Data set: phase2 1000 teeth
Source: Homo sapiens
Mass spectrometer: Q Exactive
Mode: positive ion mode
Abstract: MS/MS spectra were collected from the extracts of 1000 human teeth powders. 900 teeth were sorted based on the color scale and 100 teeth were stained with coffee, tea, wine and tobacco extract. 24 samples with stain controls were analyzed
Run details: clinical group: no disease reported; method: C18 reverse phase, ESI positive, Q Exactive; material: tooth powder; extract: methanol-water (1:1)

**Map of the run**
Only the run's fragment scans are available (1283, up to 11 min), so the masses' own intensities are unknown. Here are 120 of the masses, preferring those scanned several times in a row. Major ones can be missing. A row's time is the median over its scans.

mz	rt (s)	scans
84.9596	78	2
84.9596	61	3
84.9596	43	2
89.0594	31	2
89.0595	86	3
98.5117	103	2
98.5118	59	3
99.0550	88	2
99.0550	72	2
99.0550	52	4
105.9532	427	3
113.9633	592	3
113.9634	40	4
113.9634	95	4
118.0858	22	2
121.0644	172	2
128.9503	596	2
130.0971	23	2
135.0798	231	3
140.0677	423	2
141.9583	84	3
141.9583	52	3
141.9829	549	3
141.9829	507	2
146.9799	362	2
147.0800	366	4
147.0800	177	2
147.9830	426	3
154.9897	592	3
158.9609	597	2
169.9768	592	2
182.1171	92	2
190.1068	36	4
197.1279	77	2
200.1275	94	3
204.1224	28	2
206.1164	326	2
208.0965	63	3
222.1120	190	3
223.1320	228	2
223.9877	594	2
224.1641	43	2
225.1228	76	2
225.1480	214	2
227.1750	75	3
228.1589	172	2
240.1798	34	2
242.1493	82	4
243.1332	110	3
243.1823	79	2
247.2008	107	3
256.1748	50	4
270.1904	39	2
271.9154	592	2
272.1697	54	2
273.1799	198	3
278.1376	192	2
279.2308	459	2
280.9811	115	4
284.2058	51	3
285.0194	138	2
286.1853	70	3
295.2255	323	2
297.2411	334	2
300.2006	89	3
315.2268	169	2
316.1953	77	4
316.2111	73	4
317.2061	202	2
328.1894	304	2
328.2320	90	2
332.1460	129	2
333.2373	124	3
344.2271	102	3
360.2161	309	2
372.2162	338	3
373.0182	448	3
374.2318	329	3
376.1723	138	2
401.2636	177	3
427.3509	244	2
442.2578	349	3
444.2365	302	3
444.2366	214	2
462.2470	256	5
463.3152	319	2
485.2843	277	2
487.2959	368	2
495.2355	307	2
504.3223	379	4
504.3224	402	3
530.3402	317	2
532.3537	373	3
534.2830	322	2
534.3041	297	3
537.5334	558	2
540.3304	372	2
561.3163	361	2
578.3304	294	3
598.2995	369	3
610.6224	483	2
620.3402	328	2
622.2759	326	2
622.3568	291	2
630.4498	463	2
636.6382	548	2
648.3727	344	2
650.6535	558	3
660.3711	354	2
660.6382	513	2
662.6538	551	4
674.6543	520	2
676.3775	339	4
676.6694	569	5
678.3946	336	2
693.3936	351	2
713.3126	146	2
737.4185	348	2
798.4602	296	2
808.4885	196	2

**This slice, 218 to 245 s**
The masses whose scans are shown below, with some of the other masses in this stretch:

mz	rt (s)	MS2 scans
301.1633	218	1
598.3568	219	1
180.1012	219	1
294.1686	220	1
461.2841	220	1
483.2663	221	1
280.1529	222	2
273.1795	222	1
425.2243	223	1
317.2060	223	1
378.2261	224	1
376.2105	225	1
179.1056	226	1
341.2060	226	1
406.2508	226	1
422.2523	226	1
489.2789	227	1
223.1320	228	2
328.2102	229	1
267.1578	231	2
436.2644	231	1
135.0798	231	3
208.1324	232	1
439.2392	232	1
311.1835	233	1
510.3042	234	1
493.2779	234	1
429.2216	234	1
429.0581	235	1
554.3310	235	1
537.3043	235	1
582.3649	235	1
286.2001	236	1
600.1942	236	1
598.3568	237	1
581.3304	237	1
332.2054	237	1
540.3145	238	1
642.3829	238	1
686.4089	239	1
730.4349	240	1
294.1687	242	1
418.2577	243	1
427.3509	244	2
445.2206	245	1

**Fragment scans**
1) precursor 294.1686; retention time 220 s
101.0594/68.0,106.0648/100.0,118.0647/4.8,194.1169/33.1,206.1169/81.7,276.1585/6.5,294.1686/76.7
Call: Ion formula C16H24NO4+; adduct and structure open. Likely class: Organonitrogen compounds.
Assigned peaks: 101.0594: C5H9O2+ (loss of C11H15NO2) | 106.0648: C7H8N+ (loss of C9H16O4) | 118.0647: C8H8N+ (loss of C8H16O4) | 194.1169: C11H16NO2+ (loss of C5H8O2) | 206.1169: C12H16NO2+ (loss of C4H8O2) | 276.1585: C16H22NO3+ (loss of H2O) | 294.1686: C16H24NO4+ (precursor)

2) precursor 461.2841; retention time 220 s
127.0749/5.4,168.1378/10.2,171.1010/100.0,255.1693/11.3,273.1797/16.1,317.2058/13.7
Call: C22H41N2O8+; most likely C22H40N2O8 as [M+H]+. No structure assigned.
Assigned peaks: 127.0749: C7H11O2+ | 168.1378: C10H18NO+ | 171.1010: C9H15O3+ | 255.1693: C13H23N2O3+ | 273.1797: C13H25N2O4+ (loss of C9H16O4) | 317.2058: C15H29N2O5+ (loss of C7H12O3)

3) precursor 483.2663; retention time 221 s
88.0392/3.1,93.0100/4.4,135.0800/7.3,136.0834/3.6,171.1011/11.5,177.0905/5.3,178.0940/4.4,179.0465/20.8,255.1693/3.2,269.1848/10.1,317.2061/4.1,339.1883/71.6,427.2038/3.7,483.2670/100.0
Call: Elutes with scan 2, and the two masses fit one molecule, C22H40N2O8, as [M+H]+ there and [M+Na]+ here. So this ion is probably C22H40N2NaO8+.
Assigned peaks: 88.0392: C3H6NO2+ | 135.0800: C9H11O+ | 171.1011: C9H15O3+ | 177.0905: C11H13O2+ | 255.1693: C13H23N2O3+ | 269.1848: C14H25N2O3+ | 317.2061: C15H29N2O5+ (loss of C7H11NaO3) | 339.1883: C15H28N2NaO5+ (loss of C7H12O3) | 427.2038: C18H32N2NaO8+ (loss of C4H8) | 483.2670: C22H40N2NaO8+ (precursor)

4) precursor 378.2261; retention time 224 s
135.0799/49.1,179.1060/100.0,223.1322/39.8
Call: [M+NH4]+ of C21H28O5, probably CC(C)(c1ccc(OCCO)cc1)c1ccc(OCCOCCO)cc1. Likely class: Benzene and substituted derivatives.
Ranked candidates for C21H28O5 [M+NH4]+: CC(C)(c1ccc(OCCO)cc1)c1ccc(OCCOCCO)cc1: 0.81 | none of these: 0.19
Assigned peaks: 135.0799: C9H11O+ | 179.1060: C11H15O2+ (piece *C(C)(C)c1ccc(OCCO)cc1) | 223.1322: C13H19O3+ (piece *C(C)(C)c1ccc(OCCOCCO)cc1)

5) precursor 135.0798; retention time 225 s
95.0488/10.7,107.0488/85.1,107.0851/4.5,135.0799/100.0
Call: Ion formula C9H11O+; adduct and structure open. Likely class: Phenol ethers.
Assigned peaks: 95.0488: C6H7O+ (loss of C3H4) | 107.0488: C7H7O+ (loss of C2H4) | 107.0851: C8H11+ (loss of CO) | 135.0799: C9H11O+ (precursor)

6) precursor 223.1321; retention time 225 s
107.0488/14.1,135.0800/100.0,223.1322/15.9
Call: Ion formula C13H19O3+; adduct and structure open.
Assigned peaks: 107.0488: C7H7O+ (loss of C6H12O2) | 135.0800: C9H11O+ (loss of C4H8O2) | 223.1322: C13H19O3+ (precursor)

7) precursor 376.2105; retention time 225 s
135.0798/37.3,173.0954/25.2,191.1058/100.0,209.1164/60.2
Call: Neutral formula C21H26O5 ([M+NH4]+); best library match Bisphenol A (2,3-dihydroxypropyl) glycidyl ether, SMILES C1(COc2ccc(C(C)(C)c3ccc(OCC(O)CO)cc3)cc2)CO1.
Assigned peaks: 135.0798: C9H11O+ | 173.0954: C12H13O+ | 191.1058: C12H15O2+ (piece *C(C)(C)c1ccc(OCC2CO2)cc1) | 209.1164: C12H17O3+ (piece *C(C)(C)c1ccc(OCC(O)CO)cc1)

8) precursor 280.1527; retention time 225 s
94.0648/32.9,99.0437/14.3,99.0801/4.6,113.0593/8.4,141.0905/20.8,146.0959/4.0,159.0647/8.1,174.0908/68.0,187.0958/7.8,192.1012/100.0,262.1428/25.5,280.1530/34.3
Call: Ion formula C15H22NO4+; adduct and structure open. Likely class: Carboxylic acids and derivatives.
Assigned peaks: 94.0648: C6H8N+ (loss of C9H14O4) | 99.0437: C5H7O2+ (loss of C10H15NO2) | 99.0801: C6H11O+ (loss of C9H11NO3) | 113.0593: C6H9O2+ (loss of C9H13NO2) | 141.0905: C8H13O2+ (loss of C7H9NO2) | 146.0959: C10H12N+ (loss of C5H10O4) | 159.0647: C7H11O4+ (loss of C8H11N) | 174.0908: C11H12NO+ (loss of C4H10O3) | 187.0958: C9H15O4+ (loss of C6H7N) | 192.1012: C11H14NO2+ (loss of C4H8O2) | 262.1428: C15H20NO3+ (loss of H2O) | 280.1530: C15H22NO4+ (precursor)

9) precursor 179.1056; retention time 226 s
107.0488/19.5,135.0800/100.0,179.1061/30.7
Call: Ion formula C11H15O2+; adduct and structure open.
Ranked candidates for C11H14O2 [M+H]+: 3-(4-hydroxyphenyl)-3-methylbutanal, CC(C)(CC=O)c1ccc(O)cc1: 0.21 | 2,4,4-trimethyl-1,3-benzodioxine, CC1Oc2ccccc2C(C)(C)O1: 0.03 | none of these: 0.76
Assigned peaks: 107.0488: C7H7O+ (loss of C4H8O) | 135.0800: C9H11O+ (loss of C2H4O) | 179.1061: C11H15O2+ (precursor)

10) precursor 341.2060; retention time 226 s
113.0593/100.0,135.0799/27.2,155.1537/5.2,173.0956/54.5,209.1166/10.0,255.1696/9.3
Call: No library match. Formula candidates: C17H29N2O5+ 0.63. Under C17H29N2O5+: fragments: 255.1696 C13H23N2O3+, 209.1166 C12H17O3+, 173.0956 C12H13O+, 155.1537 C9H19N2+, 135.0799 C9H11O+, 113.0593 C6H9O2+.

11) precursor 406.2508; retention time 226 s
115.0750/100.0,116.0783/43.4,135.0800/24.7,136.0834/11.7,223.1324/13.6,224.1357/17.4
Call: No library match. Formula: undetermined. Small ions: 135.0800 C9H11O+, 115.0750 C6H11O2+.

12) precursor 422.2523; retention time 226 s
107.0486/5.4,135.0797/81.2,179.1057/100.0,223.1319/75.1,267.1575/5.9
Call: C23H36NO6+; most likely C23H32O6 as [M+NH4]+. No structure assigned. Likely class: Benzene and substituted derivatives.
Ranked candidates for C23H32O6 [M+NH4]+: CC(C)(c1ccc(OCCOCCO)cc1)c1ccc(OCCOCCO)cc1: 0.18 | CC(C)(c1ccc(OCCO)cc1)c1ccc(OCCOCCOCCO)cc1 (in silico): 0.18 | none of these: 0.64
Assigned peaks: 107.0486: C7H7O+ | 135.0797: C9H11O+ | 179.1057: C11H15O2+ | 223.1319: C13H19O3+ (loss of C10H17NO3) | 267.1575: C15H23O4+ (loss of C8H13NO2)

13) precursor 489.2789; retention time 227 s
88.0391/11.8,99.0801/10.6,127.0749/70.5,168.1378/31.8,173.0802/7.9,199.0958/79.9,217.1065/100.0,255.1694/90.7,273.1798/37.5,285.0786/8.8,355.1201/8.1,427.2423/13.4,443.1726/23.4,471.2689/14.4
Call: C23H41N2O9+; most likely C23H40N2O9 as [M+H]+. No structure assigned.
Assigned peaks: 88.0391: C3H6NO2+ | 99.0801: C6H11O+ | 127.0749: C7H11O2+ | 168.1378: C10H18NO+ | 173.0802: C8H13O4+ | 199.0958: C10H15O4+ | 217.1065: C10H17O5+ | 255.1694: C13H23N2O3+ | 273.1798: C13H25N2O4+ | 427.2423: C21H35N2O7+ (loss of C2H6O2) | 471.2689: C23H39N2O8+ (loss of H2O)

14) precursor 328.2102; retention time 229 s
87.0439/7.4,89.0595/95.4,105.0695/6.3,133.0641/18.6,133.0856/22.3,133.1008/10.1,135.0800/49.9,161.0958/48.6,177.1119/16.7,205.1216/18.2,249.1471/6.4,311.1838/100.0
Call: C17H30NO5+; most likely C17H26O5 as [M+NH4]+. No structure assigned.
Assigned peaks: 87.0439: C4H7O2+ | 105.0695: C8H9+ | 133.0641: C9H9O+ | 133.1008: C10H13+ (loss of C7H17NO5) | 135.0800: C9H11O+ (loss of C8H19NO4) | 161.0958: C11H13O+ | 249.1471: C15H21O3+ | 311.1838: C17H27O5+ (loss of NH3)

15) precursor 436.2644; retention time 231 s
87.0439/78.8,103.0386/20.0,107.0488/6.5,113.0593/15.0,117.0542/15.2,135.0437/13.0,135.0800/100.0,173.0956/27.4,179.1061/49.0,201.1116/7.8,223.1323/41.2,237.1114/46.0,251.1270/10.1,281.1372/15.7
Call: Best ion formula, uncertain: C19H38N3O8+. Another ion of the same compound would help confirm this.
Assigned peaks: 87.0439: C4H7O2+ | 103.0386: C4H7O3+ | 107.0488: C7H7O+ | 113.0593: C6H9O2+ | 117.0542: C5H9O3+ | 135.0437: C8H7O2+ | 135.0800: C9H11O+ | 173.0956: C12H13O+ | 179.1061: C11H15O2+ | 201.1116: C10H17O4+ | 223.1323: C13H19O3+ | 237.1114: C13H17O4+

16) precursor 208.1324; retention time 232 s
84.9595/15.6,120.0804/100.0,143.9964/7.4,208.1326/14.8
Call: Best ion formula, uncertain: C12H18NO2+.
Assigned peaks: 120.0804: C8H10N+ (loss of C4H8O2) | 208.1326: C12H18NO2+ (precursor)

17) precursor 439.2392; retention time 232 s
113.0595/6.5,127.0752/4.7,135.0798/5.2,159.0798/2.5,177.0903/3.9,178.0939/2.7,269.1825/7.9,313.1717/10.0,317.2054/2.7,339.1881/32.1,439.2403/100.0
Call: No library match. Formula: undetermined. Small ions: 127.0752 C7H11O2+, 113.0595 C6H9O2+.

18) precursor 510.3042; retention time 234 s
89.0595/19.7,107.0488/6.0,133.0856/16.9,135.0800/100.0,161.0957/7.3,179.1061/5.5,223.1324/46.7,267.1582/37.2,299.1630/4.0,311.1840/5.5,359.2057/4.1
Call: Ion formula C27H44NO8+; adduct and structure open. Likely class: Benzene and substituted derivatives.
Assigned peaks: 107.0488: C7H7O+ | 135.0800: C9H11O+ | 161.0957: C11H13O+ | 179.1061: C11H15O2+ | 223.1324: C13H19O3+ | 267.1582: C15H23O4+ | 311.1840: C17H27O5+ (loss of C10H17NO3) | 359.2057: C18H31O7+ (loss of C9H13NO)

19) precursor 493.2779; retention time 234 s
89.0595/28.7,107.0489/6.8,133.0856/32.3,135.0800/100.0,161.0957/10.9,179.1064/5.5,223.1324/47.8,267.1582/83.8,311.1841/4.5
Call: Ion formula C27H41O8+; adduct and structure open.
Assigned peaks: 107.0489: C7H7O+ | 135.0800: C9H11O+ | 161.0957: C11H13O+ | 179.1064: C11H15O2+ | 223.1324: C13H19O3+ | 267.1582: C15H23O4+ | 311.1841: C17H27O5+ (loss of C10H14O3)

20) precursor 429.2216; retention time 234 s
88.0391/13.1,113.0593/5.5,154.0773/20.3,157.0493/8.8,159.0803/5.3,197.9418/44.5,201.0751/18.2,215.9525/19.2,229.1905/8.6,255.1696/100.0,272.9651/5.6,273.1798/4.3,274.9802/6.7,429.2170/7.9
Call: Best ion formula, uncertain: C20H33N2O8+.
Assigned peaks: 88.0391: C3H6NO2+ | 113.0593: C6H9O2+ | 154.0773: C12H10+• | 157.0493: C7H9O4+ | 159.0803: C11H11O+ | 201.0751: C9H13O5+ | 229.1905: C12H25N2O2+ | 255.1696: C13H23N2O3+ (loss of C7H10O5) | 273.1798: C13H25N2O4+ (loss of C7H8O4) | 429.2170: C20H33N2O8+ (precursor)

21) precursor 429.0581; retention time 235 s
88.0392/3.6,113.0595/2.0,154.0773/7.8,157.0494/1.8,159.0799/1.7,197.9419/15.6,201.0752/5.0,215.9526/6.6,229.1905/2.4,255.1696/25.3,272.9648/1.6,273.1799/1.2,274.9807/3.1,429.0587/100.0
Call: Reads as inorganic or metal-containing ion. This scan alone may not settle the call.

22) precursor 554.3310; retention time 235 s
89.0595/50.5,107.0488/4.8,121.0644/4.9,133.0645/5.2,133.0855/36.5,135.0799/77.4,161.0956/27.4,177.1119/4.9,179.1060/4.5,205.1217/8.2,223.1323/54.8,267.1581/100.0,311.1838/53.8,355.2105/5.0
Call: Ion formula C29H48NO9+; adduct and structure open. Likely class: Benzene and substituted derivatives.
Assigned peaks: 89.0595: C4H9O2+ | 107.0488: C7H7O+ | 121.0644: C8H9O+ | 133.0645: C9H9O+ | 133.0855: C6H13O3+ | 135.0799: C9H11O+ | 161.0956: C11H13O+ | 177.1119: C8H17O4+ | 179.1060: C11H15O2+ | 205.1217: C13H17O2+ | 223.1323: C13H19O3+ | 267.1581: C15H23O4+ | 311.1838: C17H27O5+ | 355.2105: C19H31O6+ (loss of C10H17NO3)

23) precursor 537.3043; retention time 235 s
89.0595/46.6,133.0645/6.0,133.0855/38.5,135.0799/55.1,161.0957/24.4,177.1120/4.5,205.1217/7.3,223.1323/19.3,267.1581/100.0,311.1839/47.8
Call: C29H45O9+; most likely C29H44O9 as [M+H]+. No structure assigned.
Ranked candidates for C29H44O9 [M+H]+: CC(C)(c1ccc(OCCOCCOCCO)cc1)c1ccc(OCCOCCOCCOCCO)cc1 (in silico): 0.19 | CC(C)(c1ccc(OCCOCCOCCO)cc1)c1ccc(OCCOCCOCCO)c(CCO)c1: 0.07 | none of these: 0.74
Assigned peaks: 89.0595: C4H9O2+ | 133.0645: C9H9O+ | 133.0855: C6H13O3+ | 135.0799: C9H11O+ | 161.0957: C11H13O+ | 177.1120: C8H17O4+ | 205.1217: C13H17O2+ | 223.1323: C13H19O3+ | 267.1581: C15H23O4+ | 311.1839: C17H27O5+

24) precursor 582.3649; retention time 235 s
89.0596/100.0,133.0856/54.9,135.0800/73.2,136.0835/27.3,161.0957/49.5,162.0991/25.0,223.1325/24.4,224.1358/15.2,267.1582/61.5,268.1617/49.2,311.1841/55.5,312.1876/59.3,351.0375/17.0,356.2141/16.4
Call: C31H52NO9+; most likely C31H48O9 as [M+NH4]+. No structure assigned.
Assigned peaks: 135.0800: C9H11O+ | 161.0957: C11H13O+ | 223.1325: C13H19O3+ | 267.1582: C15H23O4+ | 311.1841: C17H27O5+ | 312.1876: C24H24+•

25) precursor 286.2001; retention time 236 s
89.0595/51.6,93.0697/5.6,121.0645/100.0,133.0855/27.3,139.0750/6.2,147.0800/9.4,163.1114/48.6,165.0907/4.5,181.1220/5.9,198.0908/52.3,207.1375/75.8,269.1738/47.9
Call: C15H28NO4+; most likely C15H24O4 as [M+NH4]+. No structure assigned.
Assigned peaks: 93.0697: C7H9+ (loss of C8H19NO4) | 121.0645: C8H9O+ | 139.0750: C8H11O2+ (loss of C7H17NO2) | 147.0800: C10H11O+ | 181.1220: C11H17O2+ (loss of C4H11NO2) | 207.1375: C13H19O2+ | 269.1738: C15H25O4+ (loss of NH3)

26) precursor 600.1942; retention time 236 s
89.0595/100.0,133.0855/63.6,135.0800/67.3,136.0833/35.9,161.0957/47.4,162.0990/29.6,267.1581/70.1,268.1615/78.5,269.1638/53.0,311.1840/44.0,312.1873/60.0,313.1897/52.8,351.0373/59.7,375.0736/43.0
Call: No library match. Formula: undetermined. Small ions: 135.0800 C9H11O+, 133.0855 C6H13O3+, 89.0595 C4H9O2+.

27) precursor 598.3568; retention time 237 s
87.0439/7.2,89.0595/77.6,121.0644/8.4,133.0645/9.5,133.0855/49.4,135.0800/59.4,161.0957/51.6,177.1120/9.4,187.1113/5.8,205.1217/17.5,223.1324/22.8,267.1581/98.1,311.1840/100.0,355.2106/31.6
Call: [M+NH4]+ of C31H48O10; a weak lead is CC(C)(c1ccc(OCCOCCOCCOCCO)cc1)c1ccc(OCCOCCOCCOCCO)cc1 or something close to it. Likely class: Benzene and substituted derivatives.
Ranked candidates for C31H48O10 [M+NH4]+: CC(C)(c1ccc(OCCOCCOCCOCCO)cc1)c1ccc(OCCOCCOCCOCCO)cc1: 0.37 | CCC(c1ccc(OCCOCCOCCOCCO)cc1)c1ccc(OCCOCCOCCOCCO)cc1: 0.07 | CC(C)(c1ccc(OCCOCCOCCO)cc1)c1ccc(OCCOCCOCCOCCO)c(CCO)c1: 0.03 | none of these: 0.53
Assigned peaks: 87.0439: C4H7O2+ | 89.0595: C4H9O2+ | 121.0644: C8H9O+ | 133.0645: C9H9O+ | 133.0855: C6H13O3+ | 135.0800: C9H11O+ | 161.0957: C11H13O+ | 177.1120: C8H17O4+ | 187.1113: C13H15O+ | 205.1217: C13H17O2+ | 223.1324: C13H19O3+ | 267.1581: C15H23O4+ | 311.1840: C17H27O5+ | 355.2106: C19H31O6+

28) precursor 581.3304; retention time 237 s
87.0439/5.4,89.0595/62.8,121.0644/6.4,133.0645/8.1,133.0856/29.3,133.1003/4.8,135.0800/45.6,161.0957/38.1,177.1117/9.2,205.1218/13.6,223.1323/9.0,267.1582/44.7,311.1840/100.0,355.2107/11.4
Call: Appears at about the same time as scan 27, and together they fit one molecule, C31H48O10, as [M+NH4]+ there and [M+H]+ here. [M+H]+ of C31H48O10; a weak lead is CC(C)(c1ccc(OCCOCCOCCOCCO)cc1)c1ccc(OCCOCCOCCOCCO)cc1 or something close to it. Likely class: Benzene and substituted derivatives.
Ranked candidates for C31H48O10 [M+H]+: CC(C)(c1ccc(OCCOCCOCCOCCO)cc1)c1ccc(OCCOCCOCCOCCO)cc1: 0.35 | CCC(c1ccc(OCCOCCOCCOCCO)cc1)c1ccc(OCCOCCOCCOCCO)cc1: 0.05 | none of these: 0.60
Assigned peaks: 87.0439: C4H7O2+ | 89.0595: C4H9O2+ | 121.0644: C8H9O+ | 133.0645: C9H9O+ | 133.0856: C6H13O3+ | 133.1003: C10H13+ | 135.0800: C9H11O+ | 161.0957: C11H13O+ | 177.1117: C8H17O4+ | 205.1218: C13H17O2+ | 223.1323: C13H19O3+ | 267.1582: C15H23O4+ | 311.1840: C17H27O5+ | 355.2107: C19H31O6+

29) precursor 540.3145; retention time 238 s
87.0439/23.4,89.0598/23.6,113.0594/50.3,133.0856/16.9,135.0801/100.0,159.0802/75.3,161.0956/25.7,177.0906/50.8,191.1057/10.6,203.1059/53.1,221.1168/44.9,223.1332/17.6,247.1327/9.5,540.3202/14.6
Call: Best ion formula, uncertain: C28H46NO9+.
Assigned peaks: 87.0439: C4H7O2+ | 89.0598: C4H9O2+ | 113.0594: C6H9O2+ | 133.0856: C6H13O3+ | 135.0801: C9H11O+ | 159.0802: C11H11O+ | 161.0956: C11H13O+ | 177.0906: C11H13O2+ | 191.1057: C12H15O2+ | 203.1059: C13H15O2+ | 221.1168: C13H17O3+ | 223.1332: C13H19O3+ | 247.1327: C15H19O3+ | 540.3202: C28H46NO9+ (precursor)

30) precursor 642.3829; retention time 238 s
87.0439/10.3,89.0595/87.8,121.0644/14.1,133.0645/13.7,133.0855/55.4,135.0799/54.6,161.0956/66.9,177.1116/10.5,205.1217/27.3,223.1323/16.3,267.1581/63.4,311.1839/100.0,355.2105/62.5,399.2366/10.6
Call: C33H56NO11+; most likely C33H52O11 as [M+NH4]+. No structure assigned.
Ranked candidates for C33H52O11 [M+NH4]+: CC(C)(c1ccc(OCCOCCOCCOCCO)cc1)c1ccc(OCCOCCOCCOCCOCCO)cc1 (in silico): 0.19 | none of these: 0.81
Assigned peaks: 87.0439: C4H7O2+ | 89.0595: C4H9O2+ | 121.0644: C8H9O+ | 133.0645: C9H9O+ | 133.0855: C6H13O3+ | 135.0799: C9H11O+ | 161.0956: C11H13O+ | 177.1116: C8H17O4+ | 205.1217: C13H17O2+ | 223.1323: C13H19O3+ | 267.1581: C15H23O4+ | 311.1839: C17H27O5+ | 355.2105: C19H31O6+ | 399.2366: C21H35O7+

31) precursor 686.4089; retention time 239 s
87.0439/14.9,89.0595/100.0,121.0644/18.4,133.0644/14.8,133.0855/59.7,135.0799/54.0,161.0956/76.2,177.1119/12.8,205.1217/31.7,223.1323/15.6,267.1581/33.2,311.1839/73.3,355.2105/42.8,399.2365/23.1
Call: C35H60NO12+; most likely C35H56O12 as [M+NH4]+. No structure assigned.
Ranked candidates for C35H56O12 [M+NH4]+: CC(C)(c1ccc(OCCOCCOCCOCCOCCO)cc1)c1ccc(OCCOCCOCCOCCOCCO)cc1: 0.18 | CC(C)(c1ccc(OCCOCCOCCOCCO)cc1)c1ccc(OCCOCCOCCOCCOCCOCCO)cc1 (in silico): 0.07 | none of these: 0.75
Assigned peaks: 87.0439: C4H7O2+ | 89.0595: C4H9O2+ | 121.0644: C8H9O+ | 133.0644: C9H9O+ | 133.0855: C6H13O3+ | 135.0799: C9H11O+ | 161.0956: C11H13O+ | 177.1119: C8H17O4+ | 205.1217: C13H17O2+ | 223.1323: C13H19O3+ | 267.1581: C15H23O4+ | 311.1839: C17H27O5+ | 355.2105: C19H31O6+ | 399.2365: C21H35O7+

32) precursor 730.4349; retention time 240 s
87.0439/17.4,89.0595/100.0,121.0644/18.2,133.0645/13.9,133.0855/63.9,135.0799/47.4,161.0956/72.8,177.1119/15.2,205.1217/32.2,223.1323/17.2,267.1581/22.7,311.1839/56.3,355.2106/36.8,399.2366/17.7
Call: C37H64NO13+; most likely C37H60O13 as [M+NH4]+. No structure assigned.
Ranked candidates for C37H60O13 [M+NH4]+: CC(C)(c1ccc(OCCOCCOCCOCCO)cc1)c1ccc(OCCOCCOCCOCCOCCOCCOCCO)cc1 (in silico): 0.07 | CC(C)(c1ccc(OCCOCCOCCOCCOCCO)cc1)c1ccc(OCCOCCOCCOCCOCCOCCO)cc1 (in silico): 0.03 | none of these: 0.90
Assigned peaks: 87.0439: C4H7O2+ | 89.0595: C4H9O2+ | 121.0644: C8H9O+ | 133.0645: C9H9O+ | 133.0855: C6H13O3+ | 135.0799: C9H11O+ | 161.0956: C11H13O+ | 177.1119: C8H17O4+ | 205.1217: C13H17O2+ | 223.1323: C13H19O3+ | 267.1581: C15H23O4+ | 311.1839: C17H27O5+ | 355.2106: C19H31O6+ | 399.2366: C21H35O7+

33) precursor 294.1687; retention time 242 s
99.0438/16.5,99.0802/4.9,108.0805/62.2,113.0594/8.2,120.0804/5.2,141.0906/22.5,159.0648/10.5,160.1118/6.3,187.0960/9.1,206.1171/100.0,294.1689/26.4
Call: Ion formula C16H24NO4+; adduct and structure open.
Assigned peaks: 99.0438: C5H7O2+ (loss of C11H17NO2) | 99.0802: C6H11O+ (loss of C10H13NO3) | 108.0805: C7H10N+ (loss of C9H14O4) | 113.0594: C6H9O2+ (loss of C10H15NO2) | 120.0804: C8H10N+ (loss of C8H14O4) | 141.0906: C8H13O2+ (loss of C8H11NO2) | 159.0648: C7H11O4+ (loss of C9H13N) | 160.1118: C11H14N+ (loss of C5H10O4) | 187.0960: C9H15O4+ (loss of C7H9N) | 206.1171: C12H16NO2+ (loss of C4H8O2) | 294.1689: C16H24NO4+ (precursor)

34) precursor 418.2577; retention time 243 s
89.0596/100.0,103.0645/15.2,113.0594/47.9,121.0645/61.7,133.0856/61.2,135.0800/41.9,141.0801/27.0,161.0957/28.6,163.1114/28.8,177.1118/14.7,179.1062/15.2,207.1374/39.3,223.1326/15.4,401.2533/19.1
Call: Best ion formula, uncertain: C24H36NO5+.
Assigned peaks: 113.0594: C6H9O2+ | 121.0645: C8H9O+ | 135.0800: C9H11O+ | 161.0957: C11H13O+ | 163.1114: C11H15O+ | 179.1062: C11H15O2+ | 207.1374: C13H19O2+ | 223.1326: C13H19O3+ (loss of C11H17NO2) | 401.2533: C24H35NO4+•

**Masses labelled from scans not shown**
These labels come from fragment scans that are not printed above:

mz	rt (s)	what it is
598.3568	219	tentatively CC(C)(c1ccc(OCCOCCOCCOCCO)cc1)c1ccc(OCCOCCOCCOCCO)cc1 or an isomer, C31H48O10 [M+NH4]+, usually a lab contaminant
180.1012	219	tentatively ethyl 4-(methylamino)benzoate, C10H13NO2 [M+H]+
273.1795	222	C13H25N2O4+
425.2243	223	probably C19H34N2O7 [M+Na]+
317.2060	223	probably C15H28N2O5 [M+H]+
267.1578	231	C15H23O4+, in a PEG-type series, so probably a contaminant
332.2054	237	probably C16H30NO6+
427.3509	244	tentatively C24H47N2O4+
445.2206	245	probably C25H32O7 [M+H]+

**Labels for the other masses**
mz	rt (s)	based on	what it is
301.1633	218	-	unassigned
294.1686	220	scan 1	C16H24NO4+
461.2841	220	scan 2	probably C22H40N2O8 [M+H]+
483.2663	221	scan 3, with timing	probably [M+Na]+ of the molecule that gives 461.2841 (C22H40N2O8)
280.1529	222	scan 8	C15H22NO4+
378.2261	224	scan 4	likely CC(C)(c1ccc(OCCO)cc1)c1ccc(OCCOCCO)cc1, C21H28O5 [M+NH4]+, usually a lab contaminant
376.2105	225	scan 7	putatively Bisphenol A (2,3-dihydroxypropyl) glycidyl ether, C21H26O5 [M+NH4]+, usually a lab contaminant
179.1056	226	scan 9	C11H15O2+, in a PEG-type series, so probably a contaminant
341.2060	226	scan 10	unassigned
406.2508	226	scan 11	unassigned
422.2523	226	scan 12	probably C23H32O6 [M+NH4]+
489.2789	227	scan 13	probably C23H40N2O9 [M+H]+
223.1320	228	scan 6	C13H19O3+, in a PEG-type series, so probably a contaminant
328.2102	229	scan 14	probably C17H26O5 [M+NH4]+
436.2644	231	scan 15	tentatively C19H38N3O8+
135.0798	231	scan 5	C9H11O+, in a PEG-type series, so probably a contaminant
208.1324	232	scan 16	tentatively C12H18NO2+
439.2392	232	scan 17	unassigned
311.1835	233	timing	probably [M+H]+ of the molecule that gives 328.2102 (C17H26O5)
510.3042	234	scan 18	C27H44NO8+, in a PEG-type series, so probably a contaminant
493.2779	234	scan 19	C27H41O8+
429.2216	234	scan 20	tentatively C20H33N2O8+
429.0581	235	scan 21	probably an inorganic or metal-containing ion
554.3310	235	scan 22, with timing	probably [M+NH4]+ of the molecule that gives 537.3043 (C29H44O9)
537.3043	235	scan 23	probably C29H44O9 [M+H]+
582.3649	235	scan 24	probably C31H48O9 [M+NH4]+
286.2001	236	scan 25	probably C15H24O4 [M+NH4]+
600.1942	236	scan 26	unassigned
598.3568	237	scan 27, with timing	probably [M+NH4]+ of the molecule that gives 581.3304 (C31H48O10), usually a lab contaminant
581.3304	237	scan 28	tentatively CC(C)(c1ccc(OCCOCCOCCOCCO)cc1)c1ccc(OCCOCCOCCOCCO)cc1 or an isomer, C31H48O10 [M+H]+, usually a lab contaminant
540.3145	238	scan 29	tentatively C28H46NO9+
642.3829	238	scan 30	probably C33H52O11 [M+NH4]+, in a PEG-type series, so probably a contaminant
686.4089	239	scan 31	probably C35H56O12 [M+NH4]+, in a PEG-type series, so probably a contaminant
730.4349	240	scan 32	probably C37H60O13 [M+NH4]+, in a PEG-type series, so probably a contaminant
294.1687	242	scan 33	C16H24NO4+
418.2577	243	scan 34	tentatively C24H36NO5+

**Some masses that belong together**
- At 220 s, 2 masses probably come from one molecule, C22H40N2O8: 461.2841 [M+H]+ and 483.2663 [M+Na]+.
- At 229 s, 2 masses probably come from one molecule, C17H26O5: 328.2102 [M+NH4]+ and 311.1835 [M+H]+.
- At 235 s, 2 masses probably come from one molecule, C29H44O9: 537.3043 [M+H]+ and 554.3310 [M+NH4]+.
- At 237 s, 2 masses probably come from one molecule, tentatively CC(C)(c1ccc(OCCOCCOCCOCCO)cc1)c1ccc(OCCOCCOCCOCCO)cc1 or an isomer (C31H48O10), usually a lab contaminant: 581.3304 [M+H]+ and 598.3568 [M+NH4]+.